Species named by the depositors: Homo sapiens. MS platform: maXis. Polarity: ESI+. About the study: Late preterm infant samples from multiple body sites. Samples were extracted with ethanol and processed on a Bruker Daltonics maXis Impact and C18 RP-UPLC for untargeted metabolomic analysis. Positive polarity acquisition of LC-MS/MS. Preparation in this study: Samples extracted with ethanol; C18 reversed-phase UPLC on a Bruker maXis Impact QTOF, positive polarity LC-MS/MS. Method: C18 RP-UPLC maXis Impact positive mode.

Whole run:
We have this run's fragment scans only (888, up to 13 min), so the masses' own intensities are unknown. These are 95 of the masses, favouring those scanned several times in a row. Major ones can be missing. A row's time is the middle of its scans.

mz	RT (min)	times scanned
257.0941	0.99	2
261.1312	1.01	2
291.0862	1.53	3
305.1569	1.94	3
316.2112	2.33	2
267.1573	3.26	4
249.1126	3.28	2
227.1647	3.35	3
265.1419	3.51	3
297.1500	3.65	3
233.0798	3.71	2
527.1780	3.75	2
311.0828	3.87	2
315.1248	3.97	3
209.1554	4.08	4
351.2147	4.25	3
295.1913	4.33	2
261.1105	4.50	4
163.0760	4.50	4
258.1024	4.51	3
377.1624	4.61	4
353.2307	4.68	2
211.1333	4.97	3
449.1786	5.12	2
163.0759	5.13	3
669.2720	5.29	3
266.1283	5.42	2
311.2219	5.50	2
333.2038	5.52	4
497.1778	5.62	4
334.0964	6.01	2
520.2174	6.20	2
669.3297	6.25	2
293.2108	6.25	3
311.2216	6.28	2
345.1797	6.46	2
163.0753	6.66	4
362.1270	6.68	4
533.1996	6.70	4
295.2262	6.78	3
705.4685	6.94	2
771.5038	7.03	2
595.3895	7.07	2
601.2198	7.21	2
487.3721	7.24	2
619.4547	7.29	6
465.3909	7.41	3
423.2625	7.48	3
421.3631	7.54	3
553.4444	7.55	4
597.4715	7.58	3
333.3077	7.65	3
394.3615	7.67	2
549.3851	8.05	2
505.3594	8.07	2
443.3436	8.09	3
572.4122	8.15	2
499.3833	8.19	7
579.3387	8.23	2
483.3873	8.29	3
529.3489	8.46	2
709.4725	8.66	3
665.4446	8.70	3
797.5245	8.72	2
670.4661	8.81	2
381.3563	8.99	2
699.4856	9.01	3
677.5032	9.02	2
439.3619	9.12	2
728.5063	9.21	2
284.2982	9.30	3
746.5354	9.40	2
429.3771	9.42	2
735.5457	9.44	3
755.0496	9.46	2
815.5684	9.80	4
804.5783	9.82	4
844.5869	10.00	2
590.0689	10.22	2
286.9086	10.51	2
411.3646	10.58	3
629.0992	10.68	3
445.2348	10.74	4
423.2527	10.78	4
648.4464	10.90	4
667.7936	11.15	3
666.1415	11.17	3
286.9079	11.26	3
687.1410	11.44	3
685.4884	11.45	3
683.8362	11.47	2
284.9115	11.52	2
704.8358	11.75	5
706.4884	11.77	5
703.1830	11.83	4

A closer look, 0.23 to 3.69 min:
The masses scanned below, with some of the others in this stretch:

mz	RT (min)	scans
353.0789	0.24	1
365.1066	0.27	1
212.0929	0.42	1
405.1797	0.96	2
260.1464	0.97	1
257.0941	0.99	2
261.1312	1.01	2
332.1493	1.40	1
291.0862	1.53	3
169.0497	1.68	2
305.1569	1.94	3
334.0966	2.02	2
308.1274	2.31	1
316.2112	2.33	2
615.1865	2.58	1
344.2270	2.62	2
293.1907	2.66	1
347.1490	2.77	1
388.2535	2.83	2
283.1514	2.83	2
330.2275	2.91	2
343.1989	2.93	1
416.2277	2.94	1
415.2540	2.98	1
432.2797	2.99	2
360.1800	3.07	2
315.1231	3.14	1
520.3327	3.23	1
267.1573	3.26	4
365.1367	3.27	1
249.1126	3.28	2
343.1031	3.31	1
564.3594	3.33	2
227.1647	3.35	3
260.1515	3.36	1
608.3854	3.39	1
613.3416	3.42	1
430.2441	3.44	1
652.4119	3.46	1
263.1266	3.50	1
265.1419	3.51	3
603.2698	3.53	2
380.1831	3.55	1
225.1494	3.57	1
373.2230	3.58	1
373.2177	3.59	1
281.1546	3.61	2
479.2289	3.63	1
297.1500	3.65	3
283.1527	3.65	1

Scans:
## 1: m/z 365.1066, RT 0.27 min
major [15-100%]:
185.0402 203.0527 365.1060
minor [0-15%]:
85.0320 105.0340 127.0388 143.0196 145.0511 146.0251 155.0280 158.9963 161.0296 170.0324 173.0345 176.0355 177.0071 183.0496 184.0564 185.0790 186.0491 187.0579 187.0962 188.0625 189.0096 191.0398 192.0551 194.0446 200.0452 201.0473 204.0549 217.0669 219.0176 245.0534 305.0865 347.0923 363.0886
Likely formula C12H22O11 ([M+Na]+, ion C12H22NaO11+).
Peak assignments: 365.1060: C12H22NaO11+ (precursor); 347.0923: C12H20NaO10+ loss of H2O; 245.0534: C6H13O10+; 217.0669: C7H14NaO6+; 203.0527: C6H12NaO6+; 187.0579: C6H12NaO5+; 185.0402: C6H10NaO5+; 183.0496: C5H11O7+; 145.0511: C6H9O4+; 127.0388: C6H7O3+; 105.0340: C7H5O+

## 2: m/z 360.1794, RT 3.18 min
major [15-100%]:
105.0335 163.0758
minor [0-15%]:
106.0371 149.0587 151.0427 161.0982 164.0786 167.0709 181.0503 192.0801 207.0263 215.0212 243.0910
Tentatively Di(propylene glycol) dibenzoate, CC(COCC(C)OC(=O)c1ccccc1)OC(=O)c1ccccc1 (C20H22O5, [M+NH4]+). Class: Benzene and substituted derivatives.
Possible structures for C20H22O5 [M+NH4]+ (probability): 61% Di(propylene glycol) dibenzoate, CC(COCC(C)OC(=O)c1ccccc1)OC(=O)c1ccccc1; 14% 2-(2-benzoyloxypropoxy)propyl benzoate, CC(COC(=O)c1ccccc1)OCC(C)OC(=O)c1ccccc1; 6% 2-(1-benzoyloxypropan-2-yloxy)propyl benzoate, CC(COC(=O)c1ccccc1)OC(C)COC(=O)c1ccccc1; 4% 3-(3-benzoyloxypropoxy)propyl benzoate, O=C(OCCCOCCCOC(=O)c1ccccc1)c1ccccc1; 15% not listed
Peak assignments: 192.0801: C14H10N+; 181.0503: C9H9O4+; 167.0709: C9H11O3+; 163.0758: C10H11O2+; 161.0982: C11H13O+; 149.0587: C9H9O2+; 105.0335: C7H5O+

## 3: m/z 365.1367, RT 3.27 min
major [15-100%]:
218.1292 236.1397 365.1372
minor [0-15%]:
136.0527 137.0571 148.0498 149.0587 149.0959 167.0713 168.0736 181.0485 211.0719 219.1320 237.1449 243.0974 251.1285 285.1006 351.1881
Likely formula C20H22O5 ([M+Na]+, ion C20H22NaO5+). Class: Benzene and substituted derivatives. A better scan would help confirm this.
Possible structures for C20H22O5 [M+Na]+ (probability): 20% Di(propylene glycol) dibenzoate, CC(COCC(C)OC(=O)c1ccccc1)OC(=O)c1ccccc1; 15% 2-(2-benzoyloxypropoxy)propyl benzoate, CC(COC(=O)c1ccccc1)OCC(C)OC(=O)c1ccccc1; 10% 3-(3-benzoyloxypropoxy)propyl benzoate, O=C(OCCCOCCCOC(=O)c1ccccc1)c1ccccc1; 5% 2-(1-benzoyloxypropan-2-yloxy)propyl benzoate, CC(COC(=O)c1ccccc1)OC(C)COC(=O)c1ccccc1; 50% not listed
Peak assignments: 365.1372: C20H22NaO5+ (precursor); 243.0974: C13H16NaO3+; 167.0713: C9H11O3+; 137.0571: C6H10NaO2+

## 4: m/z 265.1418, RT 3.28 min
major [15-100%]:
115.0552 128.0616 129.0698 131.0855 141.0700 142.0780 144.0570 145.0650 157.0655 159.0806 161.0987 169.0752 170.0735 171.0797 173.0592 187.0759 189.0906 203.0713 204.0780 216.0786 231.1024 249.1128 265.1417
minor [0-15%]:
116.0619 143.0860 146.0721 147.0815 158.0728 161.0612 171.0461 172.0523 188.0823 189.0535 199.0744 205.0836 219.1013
Tentative formulas, best first: C15H21O4+ 0.17.

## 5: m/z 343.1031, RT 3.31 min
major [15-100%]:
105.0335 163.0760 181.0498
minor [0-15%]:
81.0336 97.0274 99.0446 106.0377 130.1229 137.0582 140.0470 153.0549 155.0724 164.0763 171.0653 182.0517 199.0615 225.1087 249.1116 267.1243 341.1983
Tentatively COc1cc(C(=O)OCC2OC(O)C(O)C(O)C2O)cc(OC)c1O or a related isomer (C15H20O10, [M+H-H2O]+).
Possible structures for C15H20O10 [M+H-H2O]+ (probability): 30% COc1cc(C(=O)OCC2OC(O)C(O)C(O)C2O)cc(OC)c1O; 8% Benzoic acid + 1O, 2MeO, O-Hex, COc1cc(C(=O)OC2OC(CO)C(O)C(O)C2O)cc(OC)c1O; 5% COc1cc(C(=O)OC2C(O)OC(CO)C(O)C2O)cc(OC)c1O; 4% COc1cc(C(=O)OC2C(O)C(O)OC(CO)C2O)cc(OC)c1O (in silico); 53% not listed
Peak assignments: 181.0498: C9H9O4+; 163.0760: C10H11O2+; 153.0549: C8H9O3+; 105.0335: C7H5O+

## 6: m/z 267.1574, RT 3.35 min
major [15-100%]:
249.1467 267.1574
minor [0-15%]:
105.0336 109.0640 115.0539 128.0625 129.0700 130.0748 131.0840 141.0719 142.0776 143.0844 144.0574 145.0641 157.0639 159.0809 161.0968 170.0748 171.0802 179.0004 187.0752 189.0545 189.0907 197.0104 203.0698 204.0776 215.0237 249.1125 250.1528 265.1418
Composition C13H24NaO4+; not identified further. Possibly formed in the source.
Peak assignments: 267.1574: C13H24NaO4+ (precursor); 249.1467: C13H22NaO3+ loss of H2O; 161.0968: C11H13O+; 129.0700: C10H9+; 105.0336: C7H5O+

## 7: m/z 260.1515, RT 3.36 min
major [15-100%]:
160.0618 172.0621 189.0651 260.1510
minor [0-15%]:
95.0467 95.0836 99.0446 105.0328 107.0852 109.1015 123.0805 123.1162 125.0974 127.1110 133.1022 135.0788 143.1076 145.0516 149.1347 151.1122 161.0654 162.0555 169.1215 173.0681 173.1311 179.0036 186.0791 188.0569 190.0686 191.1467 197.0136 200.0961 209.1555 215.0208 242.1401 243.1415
[M+H]+ of C13H17N5O. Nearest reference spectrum 1,N6-Hydroxy-epoxyoctenal-adenine, c1nc2c3nc[nH]c3ncn2c1C(O)CCCCC; the fit is partial, so an isomer is as likely. Compound class: Organoheterocyclic compounds / Imidazopyrimidines.
Peak assignments: 260.1510: C13H18N5O+ (precursor); 188.0569: C8H6N5O+ loss of C5H12; 172.0621: C8H6N5+ loss of C5H12O; 160.0618: C7H6N5+

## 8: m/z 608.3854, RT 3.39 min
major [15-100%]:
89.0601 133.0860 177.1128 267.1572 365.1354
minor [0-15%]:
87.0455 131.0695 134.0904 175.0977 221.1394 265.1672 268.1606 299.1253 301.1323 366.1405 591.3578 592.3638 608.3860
Likely HO-PEG13-OH, OCCOCCOCCOCCOCCOCCOCCOCCOCCOCCOCCOCCOCCO (C26H54O14, [M+NH4]+). Class: Organooxygen compounds.
Possible structures for C26H54O14 [M+NH4]+ (probability): 72% HO-PEG13-OH, OCCOCCOCCOCCOCCOCCOCCOCCOCCOCCOCCOCCOCCO; 28% not listed
Peak assignments: 608.3860: C26H58NO14+ (precursor); 591.3578: C26H55O14+ loss of NH3; 267.1572: C15H23O4+; 221.1394: C10H21O5+; 177.1128: C8H17O4+; 133.0860: C6H13O3+; 89.0601: C4H9O2+

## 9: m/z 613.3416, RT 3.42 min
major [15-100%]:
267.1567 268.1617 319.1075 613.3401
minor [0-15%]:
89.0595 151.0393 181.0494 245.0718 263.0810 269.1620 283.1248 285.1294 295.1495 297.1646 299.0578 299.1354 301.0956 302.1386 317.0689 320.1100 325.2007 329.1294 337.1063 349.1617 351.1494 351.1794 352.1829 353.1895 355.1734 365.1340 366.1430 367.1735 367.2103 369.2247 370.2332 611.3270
Appears at about the same time as scan 8, and the two masses fit one molecule, C26H54O14, as [M+NH4]+ there and [M+Na]+ here. Likely HO-PEG13-OH, OCCOCCOCCOCCOCCOCCOCCOCCOCCOCCOCCOCCOCCO (C26H54O14, [M+Na]+). Another ion of the same compound would help confirm this.
Peak assignments: 613.3401: C26H54NaO14+ (precursor); 365.1340: C11H25O13+; 301.0956: C13H17O8+; 299.1354: C11H23O9+; 89.0595: C4H9O2+

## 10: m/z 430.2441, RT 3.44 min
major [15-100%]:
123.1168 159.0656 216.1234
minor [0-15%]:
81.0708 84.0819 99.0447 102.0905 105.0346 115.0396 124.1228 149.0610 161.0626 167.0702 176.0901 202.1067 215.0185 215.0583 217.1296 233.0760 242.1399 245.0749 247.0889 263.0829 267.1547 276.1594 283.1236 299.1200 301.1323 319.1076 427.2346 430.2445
Likely COC(=O)CCC(=O)OCCN1C(C)(C)CC(OC(=O)CCC(=O)OC)CC1(C)C (C21H35NO8, [M+H]+). Class: Carboxylic acids and derivatives.
Possible structures for C21H35NO8 [M+H]+ (probability): 76% COC(=O)CCC(=O)OCCN1C(C)(C)CC(OC(=O)CCC(=O)OC)CC1(C)C; 24% not listed
Peak assignments: 430.2445: C21H36NO8+ (precursor); 301.1323: C14H21O7+; 216.1234: C10H18NO4+; 159.0656: C7H11O4+; 149.0610: C9H9O2+; 123.1168: C9H15+; 115.0396: C5H7O3+; 102.0905: C5H12NO+; 99.0447: C5H7O2+

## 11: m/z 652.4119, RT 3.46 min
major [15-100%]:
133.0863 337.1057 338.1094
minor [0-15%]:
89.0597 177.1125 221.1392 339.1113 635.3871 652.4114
Tentative composition C28H62NO15+.

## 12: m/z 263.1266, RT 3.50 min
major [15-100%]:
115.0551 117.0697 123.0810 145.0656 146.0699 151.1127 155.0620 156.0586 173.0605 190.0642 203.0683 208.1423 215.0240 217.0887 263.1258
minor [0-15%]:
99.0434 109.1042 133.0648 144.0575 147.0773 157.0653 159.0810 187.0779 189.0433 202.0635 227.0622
Tentative composition C15H19O4+. A better scan would help confirm this.
Peak assignments: 263.1258: C15H19O4+ (precursor); 217.0887: C13H13O3+ loss of C2H6O; 203.0683: C12H11O3+ loss of C3H8O; 187.0779: C12H11O2+ loss of C3H8O2; 173.0605: C11H9O2+ loss of C4H10O2; 159.0810: C11H11O+; 157.0653: C11H9O+; 151.1127: C10H15O+; 145.0656: C10H9O+; 133.0648: C9H9O+; 123.0810: C8H11O+; 117.0697: C9H9+; 115.0551: C9H7+; 99.0434: C5H7O2+

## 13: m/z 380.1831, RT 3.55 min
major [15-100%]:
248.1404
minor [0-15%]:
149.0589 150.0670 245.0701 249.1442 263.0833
Likely CCCCCC(=O)Cc1cnc2ccn(C3OC(CO)C(O)C3O)c(=O)n12 (C18H25N3O6, [M+H]+).
Possible structures for C18H25N3O6 [M+H]+ (probability): 73% CCCCCC(=O)Cc1cnc2ccn(C3OC(CO)C(O)C3O)c(=O)n12; 27% not listed
Peak assignments: 248.1404: C13H18N3O2+; 150.0670: C7H8N3O+

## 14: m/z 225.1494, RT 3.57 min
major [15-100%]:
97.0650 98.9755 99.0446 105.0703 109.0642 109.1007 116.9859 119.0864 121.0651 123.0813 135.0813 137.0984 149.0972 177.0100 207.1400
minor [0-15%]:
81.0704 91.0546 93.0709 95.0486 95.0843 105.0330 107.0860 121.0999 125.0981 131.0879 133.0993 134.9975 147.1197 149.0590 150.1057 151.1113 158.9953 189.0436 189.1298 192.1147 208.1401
Likely formula C13H20O3 ([M+H]+, ion C13H21O3+). A better scan would help confirm this.
Peak assignments: 207.1400: C13H19O2+ loss of H2O; 189.1298: C13H17O+ loss of 2 H2O; 151.1113: C10H15O+ loss of C3H6O2; 149.0972: C10H13O+ loss of C3H8O2; 135.0813: C9H11O+ loss of C4H10O2; 125.0981: C8H13O+; 123.0813: C8H11O+; 121.0999: C9H13+; 121.0651: C8H9O+; 119.0864: C9H11+; 109.1007: C8H13+; 109.0642: C7H9O+; 107.0860: C8H11+; 105.0703: C8H9+; 105.0330: C7H5O+; 99.0446: C5H7O2+; 97.0650: C6H9O+; 95.0843: C7H11+; 95.0486: C6H7O+; 93.0709: C7H9+; 91.0546: C7H7+; 81.0704: C6H9+

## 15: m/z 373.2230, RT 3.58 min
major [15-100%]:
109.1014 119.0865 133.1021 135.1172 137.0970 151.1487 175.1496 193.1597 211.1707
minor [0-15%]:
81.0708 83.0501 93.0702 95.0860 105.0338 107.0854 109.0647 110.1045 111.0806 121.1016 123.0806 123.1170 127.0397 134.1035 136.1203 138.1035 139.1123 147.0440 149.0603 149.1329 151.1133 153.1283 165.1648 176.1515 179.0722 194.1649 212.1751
Likely formula C19H32O7 ([M+H]+, ion C19H33O7+). Class: Fatty Acyls.
Possible structures for C19H32O7 [M+H]+ (probability): 12% CC1=CC(=O)CC(C)(C)C1CCC(C)OC1OC(CO)C(O)C(O)C1O; 88% not listed
Peak assignments: 211.1707: C13H23O2+; 193.1597: C13H21O+; 179.0722: C10H11O3+; 175.1496: C13H19+; 165.1648: C12H21+; 153.1283: C10H17O+; 151.1487: C11H19+; 151.1133: C10H15O+; 149.1329: C11H17+; 149.0603: C9H9O2+; 139.1123: C9H15O+; 137.0970: C9H13O+; 135.1172: C10H15+; 133.1021: C10H13+; 123.1170: C9H15+; 123.0806: C8H11O+; 121.1016: C9H13+; 119.0865: C9H11+; 109.1014: C8H13+; 109.0647: C7H9O+; 107.0854: C8H11+; 95.0860: C7H11+; 83.0501: C5H7O+

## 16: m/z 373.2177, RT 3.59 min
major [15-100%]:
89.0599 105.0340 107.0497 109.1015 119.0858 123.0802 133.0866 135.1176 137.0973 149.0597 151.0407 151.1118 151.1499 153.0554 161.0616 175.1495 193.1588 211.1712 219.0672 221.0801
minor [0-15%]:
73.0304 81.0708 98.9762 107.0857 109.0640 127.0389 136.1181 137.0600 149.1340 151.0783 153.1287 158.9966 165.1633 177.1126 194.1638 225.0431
Tentatively CC1=C(CCC(C)OC2OC(CO)C(O)C(O)C2O)C(C)(C)CC(=O)C1 or a related isomer (C19H32O7, [M+H]+). A better scan would help confirm this.
Possible structures for C19H32O7 [M+H]+ (probability): 45% CC1=C(CCC(C)OC2OC(CO)C(O)C(O)C2O)C(C)(C)CC(=O)C1; 55% not listed
Peak assignments: 211.1712: C13H23O2+; 193.1588: C13H21O+; 177.1126: C8H17O4+; 175.1495: C13H19+; 165.1633: C12H21+; 161.0616: C10H9O2+; 153.1287: C10H17O+; 153.0554: C8H9O3+; 151.1499: C11H19+; 151.1118: C10H15O+; 151.0407: C8H7O3+; 149.1340: C11H17+; 149.0597: C9H9O2+; 137.0973: C9H13O+; 137.0600: C8H9O2+; 135.1176: C10H15+; 133.0866: C6H13O3+; 127.0389: C6H7O3+; 123.0802: C8H11O+; 119.0858: C9H11+; 109.1015: C8H13+; 109.0640: C7H9O+; 107.0857: C8H11+; 107.0497: C7H7O+; 105.0340: C7H5O+; 89.0599: C4H9O2+; 81.0708: C6H9+; 73.0304: C3H5O2+

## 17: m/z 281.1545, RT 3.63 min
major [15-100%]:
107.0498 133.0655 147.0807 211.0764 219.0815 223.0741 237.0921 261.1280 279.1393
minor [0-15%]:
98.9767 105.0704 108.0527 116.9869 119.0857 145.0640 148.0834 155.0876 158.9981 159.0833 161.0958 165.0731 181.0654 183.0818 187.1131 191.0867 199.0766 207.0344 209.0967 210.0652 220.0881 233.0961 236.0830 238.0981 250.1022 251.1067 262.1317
Likely formula C19H20O2 ([M+H]+, ion C19H21O2+).
Peak assignments: 251.1067: C17H15O2+ loss of C2H6; 237.0921: C16H13O2+ loss of C3H8; 233.0961: C17H13O+; 223.0741: C15H11O2+ loss of C4H10; 219.0815: C16H11O+; 211.0764: C14H11O2+ loss of C5H10; 209.0967: C15H13O+ loss of C4H8O; 199.0766: C13H11O2+ loss of C6H10; 191.0867: C15H11+ loss of C4H10O2; 187.1131: C13H15O+ loss of C6H6O; 183.0818: C13H11O+ loss of C6H10O; 181.0654: C13H9O+; 161.0958: C11H13O+; 155.0876: C12H11+; 147.0807: C10H11O+; 145.0640: C10H9O+; 133.0655: C9H9O+; 119.0857: C9H11+; 107.0498: C7H7O+; 105.0704: C8H9+

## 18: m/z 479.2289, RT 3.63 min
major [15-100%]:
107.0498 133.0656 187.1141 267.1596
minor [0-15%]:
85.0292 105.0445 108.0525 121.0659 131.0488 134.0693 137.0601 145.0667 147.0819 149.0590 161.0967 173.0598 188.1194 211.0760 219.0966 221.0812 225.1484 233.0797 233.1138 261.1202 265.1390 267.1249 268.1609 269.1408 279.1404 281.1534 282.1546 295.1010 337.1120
Likely formula C25H34O9 ([M+H]+, ion C25H35O9+).
Possible structures for C25H34O9 [M+H]+ (probability): 23% OCC1OC(OC(CCc2ccc(O)cc2)CC(O)CCc2ccc(O)cc2)C(O)C(O)C1O; 77% not listed
Peak assignments: 281.1534: C19H21O2+; 267.1596: C15H23O4+; 267.1249: C14H19O5+; 233.0797: C13H13O4+; 225.1484: C13H21O3+; 187.1141: C13H15O+; 161.0967: C11H13O+; 149.0590: C9H9O2+; 147.0819: C10H11O+; 145.0667: C10H9O+; 133.0656: C9H9O+; 131.0488: C9H7O+; 121.0659: C8H9O+; 107.0498: C7H7O+; 85.0292: C4H5O2+

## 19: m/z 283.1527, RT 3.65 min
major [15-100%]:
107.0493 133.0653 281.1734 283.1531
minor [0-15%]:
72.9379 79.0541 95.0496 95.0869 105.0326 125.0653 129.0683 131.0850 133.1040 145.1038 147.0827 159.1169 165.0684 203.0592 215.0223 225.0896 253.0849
Likely formula C15H22O5 ([M+H]+, ion C15H23O5+). A better scan would help confirm this.
Peak assignments: 283.1531: C15H23O5+ (precursor); 165.0684: C13H9+; 159.1169: C12H15+; 133.0653: C9H9O+; 131.0850: C10H11+; 129.0683: C10H9+; 107.0493: C7H7O+; 105.0326: C7H5O+; 95.0869: C7H11+; 95.0496: C6H7O+; 79.0541: C6H7+

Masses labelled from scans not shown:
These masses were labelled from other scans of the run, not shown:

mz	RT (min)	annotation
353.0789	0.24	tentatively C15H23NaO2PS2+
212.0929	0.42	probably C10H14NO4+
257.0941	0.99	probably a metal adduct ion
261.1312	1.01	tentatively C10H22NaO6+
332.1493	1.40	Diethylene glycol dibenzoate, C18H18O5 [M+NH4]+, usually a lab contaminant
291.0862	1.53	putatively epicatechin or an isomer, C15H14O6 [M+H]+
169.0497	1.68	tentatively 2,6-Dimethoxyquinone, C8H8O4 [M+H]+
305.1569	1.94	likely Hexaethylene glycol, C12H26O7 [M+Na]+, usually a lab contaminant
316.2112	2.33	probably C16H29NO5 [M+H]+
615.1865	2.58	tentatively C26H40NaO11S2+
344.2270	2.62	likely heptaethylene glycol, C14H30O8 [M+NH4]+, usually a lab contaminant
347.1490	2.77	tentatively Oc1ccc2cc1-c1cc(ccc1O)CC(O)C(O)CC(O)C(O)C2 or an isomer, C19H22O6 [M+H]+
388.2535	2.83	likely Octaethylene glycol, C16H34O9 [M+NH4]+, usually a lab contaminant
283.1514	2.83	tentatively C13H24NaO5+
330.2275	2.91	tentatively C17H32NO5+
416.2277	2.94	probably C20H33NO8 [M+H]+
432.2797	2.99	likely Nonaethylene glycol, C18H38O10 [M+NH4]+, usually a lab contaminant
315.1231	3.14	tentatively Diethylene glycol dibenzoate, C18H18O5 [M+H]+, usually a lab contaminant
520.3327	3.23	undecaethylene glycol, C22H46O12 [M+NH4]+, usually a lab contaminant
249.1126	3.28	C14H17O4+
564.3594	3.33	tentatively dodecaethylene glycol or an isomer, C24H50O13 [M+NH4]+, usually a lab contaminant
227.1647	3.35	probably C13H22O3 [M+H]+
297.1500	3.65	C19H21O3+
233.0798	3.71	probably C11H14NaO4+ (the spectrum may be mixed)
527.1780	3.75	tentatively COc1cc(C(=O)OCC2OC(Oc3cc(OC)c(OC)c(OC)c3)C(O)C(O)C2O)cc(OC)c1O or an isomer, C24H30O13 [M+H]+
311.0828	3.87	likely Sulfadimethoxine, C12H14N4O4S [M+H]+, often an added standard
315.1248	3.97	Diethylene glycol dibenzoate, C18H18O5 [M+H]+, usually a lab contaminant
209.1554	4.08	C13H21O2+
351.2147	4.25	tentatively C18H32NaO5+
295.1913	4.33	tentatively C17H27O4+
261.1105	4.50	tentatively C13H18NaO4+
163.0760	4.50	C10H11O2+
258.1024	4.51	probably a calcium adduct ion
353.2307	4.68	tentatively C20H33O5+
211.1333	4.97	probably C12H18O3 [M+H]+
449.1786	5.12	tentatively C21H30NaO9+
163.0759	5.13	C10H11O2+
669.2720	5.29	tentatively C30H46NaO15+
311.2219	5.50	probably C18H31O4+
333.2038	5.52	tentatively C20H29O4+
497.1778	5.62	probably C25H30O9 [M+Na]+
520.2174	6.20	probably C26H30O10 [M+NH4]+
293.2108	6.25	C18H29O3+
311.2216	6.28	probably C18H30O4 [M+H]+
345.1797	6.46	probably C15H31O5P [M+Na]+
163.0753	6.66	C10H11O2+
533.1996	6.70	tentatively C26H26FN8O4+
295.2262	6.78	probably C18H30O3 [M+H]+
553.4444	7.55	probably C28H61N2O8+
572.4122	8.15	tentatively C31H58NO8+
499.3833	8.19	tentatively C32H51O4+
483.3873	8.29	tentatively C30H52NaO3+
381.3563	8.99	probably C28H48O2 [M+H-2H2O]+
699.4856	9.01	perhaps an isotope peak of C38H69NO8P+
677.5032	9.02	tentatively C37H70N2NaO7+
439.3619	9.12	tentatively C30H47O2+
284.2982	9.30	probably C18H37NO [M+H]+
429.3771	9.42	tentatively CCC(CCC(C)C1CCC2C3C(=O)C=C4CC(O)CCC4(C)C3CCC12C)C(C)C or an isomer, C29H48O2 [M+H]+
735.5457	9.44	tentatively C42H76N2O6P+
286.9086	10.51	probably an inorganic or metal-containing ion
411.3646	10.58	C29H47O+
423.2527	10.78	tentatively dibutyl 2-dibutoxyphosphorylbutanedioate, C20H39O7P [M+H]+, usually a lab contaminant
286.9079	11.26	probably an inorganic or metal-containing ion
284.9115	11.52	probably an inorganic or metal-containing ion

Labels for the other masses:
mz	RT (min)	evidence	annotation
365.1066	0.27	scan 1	probably C12H22O11 [M+Na]+
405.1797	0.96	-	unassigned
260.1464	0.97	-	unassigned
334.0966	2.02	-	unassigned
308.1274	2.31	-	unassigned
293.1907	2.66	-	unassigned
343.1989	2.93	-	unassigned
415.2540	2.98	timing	probably [M+H]+ of the molecule that gives 432.2797 (likely Nonaethylene glycol), usually a lab contaminant
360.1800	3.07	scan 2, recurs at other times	tentatively Di(propylene glycol) dibenzoate, C20H22O5 [M+NH4]+, usually a lab contaminant (perhaps background, or a peak's tail)
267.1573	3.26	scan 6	C13H24NaO4+
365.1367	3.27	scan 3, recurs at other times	probably C20H22O5 [M+Na]+ (perhaps background, or a peak's tail)
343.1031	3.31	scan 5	tentatively COc1cc(C(=O)OCC2OC(O)C(O)C(O)C2O)cc(OC)c1O or an isomer, C15H20O10 [M+H-H2O]+
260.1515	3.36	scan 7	tentatively 1,N6-Hydroxy-epoxyoctenal-adenine or an isomer, C13H17N5O [M+H]+
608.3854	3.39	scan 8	likely HO-PEG13-OH, C26H54O14 [M+NH4]+, usually a lab contaminant
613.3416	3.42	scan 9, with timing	probably [M+Na]+ of the molecule that gives 608.3854 (likely HO-PEG13-OH), usually a lab contaminant
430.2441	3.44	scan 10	likely COC(=O)CCC(=O)OCCN1C(C)(C)CC(OC(=O)CCC(=O)OC)CC1(C)C, C21H35NO8 [M+H]+, usually a lab contaminant
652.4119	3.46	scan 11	tentatively C28H62NO15+
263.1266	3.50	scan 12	tentatively C15H19O4+
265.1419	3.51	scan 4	unassigned
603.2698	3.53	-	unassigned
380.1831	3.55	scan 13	likely CCCCCC(=O)Cc1cnc2ccn(C3OC(CO)C(O)C3O)c(=O)n12, C18H25N3O6 [M+H]+
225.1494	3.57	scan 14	probably C13H20O3 [M+H]+
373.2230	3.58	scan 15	probably C19H32O7 [M+H]+
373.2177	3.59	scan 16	tentatively CC1=C(CCC(C)OC2OC(CO)C(O)C(O)C2O)C(C)(C)CC(=O)C1 or an isomer, C19H32O7 [M+H]+
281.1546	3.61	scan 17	probably C19H20O2 [M+H]+
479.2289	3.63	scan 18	probably C25H34O9 [M+H]+
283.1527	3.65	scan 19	probably C15H22O5 [M+H]+
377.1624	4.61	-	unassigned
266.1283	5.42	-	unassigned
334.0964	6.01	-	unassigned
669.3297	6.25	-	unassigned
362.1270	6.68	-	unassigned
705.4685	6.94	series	likely a PEG-type polymer or detergent, one of a series 44.026 Da apart in neutral mass
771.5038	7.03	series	likely a PEG-type polymer or detergent, one of a series 44.026 Da apart in neutral mass
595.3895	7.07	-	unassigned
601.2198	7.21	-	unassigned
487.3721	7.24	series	likely a PEG-type polymer or detergent, one of a series 44.026 Da apart in neutral mass
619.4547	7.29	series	likely a PEG-type polymer or detergent, one of a series 44.026 Da apart in neutral mass
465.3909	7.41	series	likely a PEG-type polymer or detergent, one of a series 44.026 Da apart in neutral mass
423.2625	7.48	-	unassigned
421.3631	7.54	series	likely a PEG-type polymer or detergent, one of a series 44.026 Da apart in neutral mass
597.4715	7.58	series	likely a PEG-type polymer or detergent, one of a series 44.026 Da apart in neutral mass
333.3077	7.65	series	likely a PEG-type polymer or detergent, one of a series 44.026 Da apart in neutral mass
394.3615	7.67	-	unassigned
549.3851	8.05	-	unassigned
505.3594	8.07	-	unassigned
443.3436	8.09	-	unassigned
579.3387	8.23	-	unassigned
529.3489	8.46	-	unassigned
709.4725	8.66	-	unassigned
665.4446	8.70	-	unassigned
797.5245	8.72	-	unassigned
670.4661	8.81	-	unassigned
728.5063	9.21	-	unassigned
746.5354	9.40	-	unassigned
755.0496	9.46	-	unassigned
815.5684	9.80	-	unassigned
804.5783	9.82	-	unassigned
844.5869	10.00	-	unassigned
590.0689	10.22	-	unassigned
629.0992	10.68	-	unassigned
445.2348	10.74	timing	probably [M+Na]+ of the molecule that gives 423.2527 (tentatively dibutyl 2-dibutoxyphosphorylbutanedioate), usually a lab contaminant
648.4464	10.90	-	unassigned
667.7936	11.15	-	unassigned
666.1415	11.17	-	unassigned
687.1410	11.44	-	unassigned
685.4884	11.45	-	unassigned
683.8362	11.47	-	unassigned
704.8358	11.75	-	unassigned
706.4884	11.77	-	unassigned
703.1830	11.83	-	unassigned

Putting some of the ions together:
- At 2.99 min, 2 masses probably come from one molecule, likely Nonaethylene glycol (C18H38O10), usually a lab contaminant: 432.2797 [M+NH4]+ and 415.2540 [M+H]+.
- At 3.39 min, 2 masses probably come from one molecule, likely HO-PEG13-OH (C26H54O14), usually a lab contaminant: 608.3854 [M+NH4]+ and 613.3416 [M+Na]+.
- At 10.78 min, 2 masses probably come from one molecule, tentatively dibutyl 2-dibutoxyphosphorylbutanedioate (C20H39O7P), usually a lab contaminant: 423.2527 [M+H]+ and 445.2348 [M+Na]+.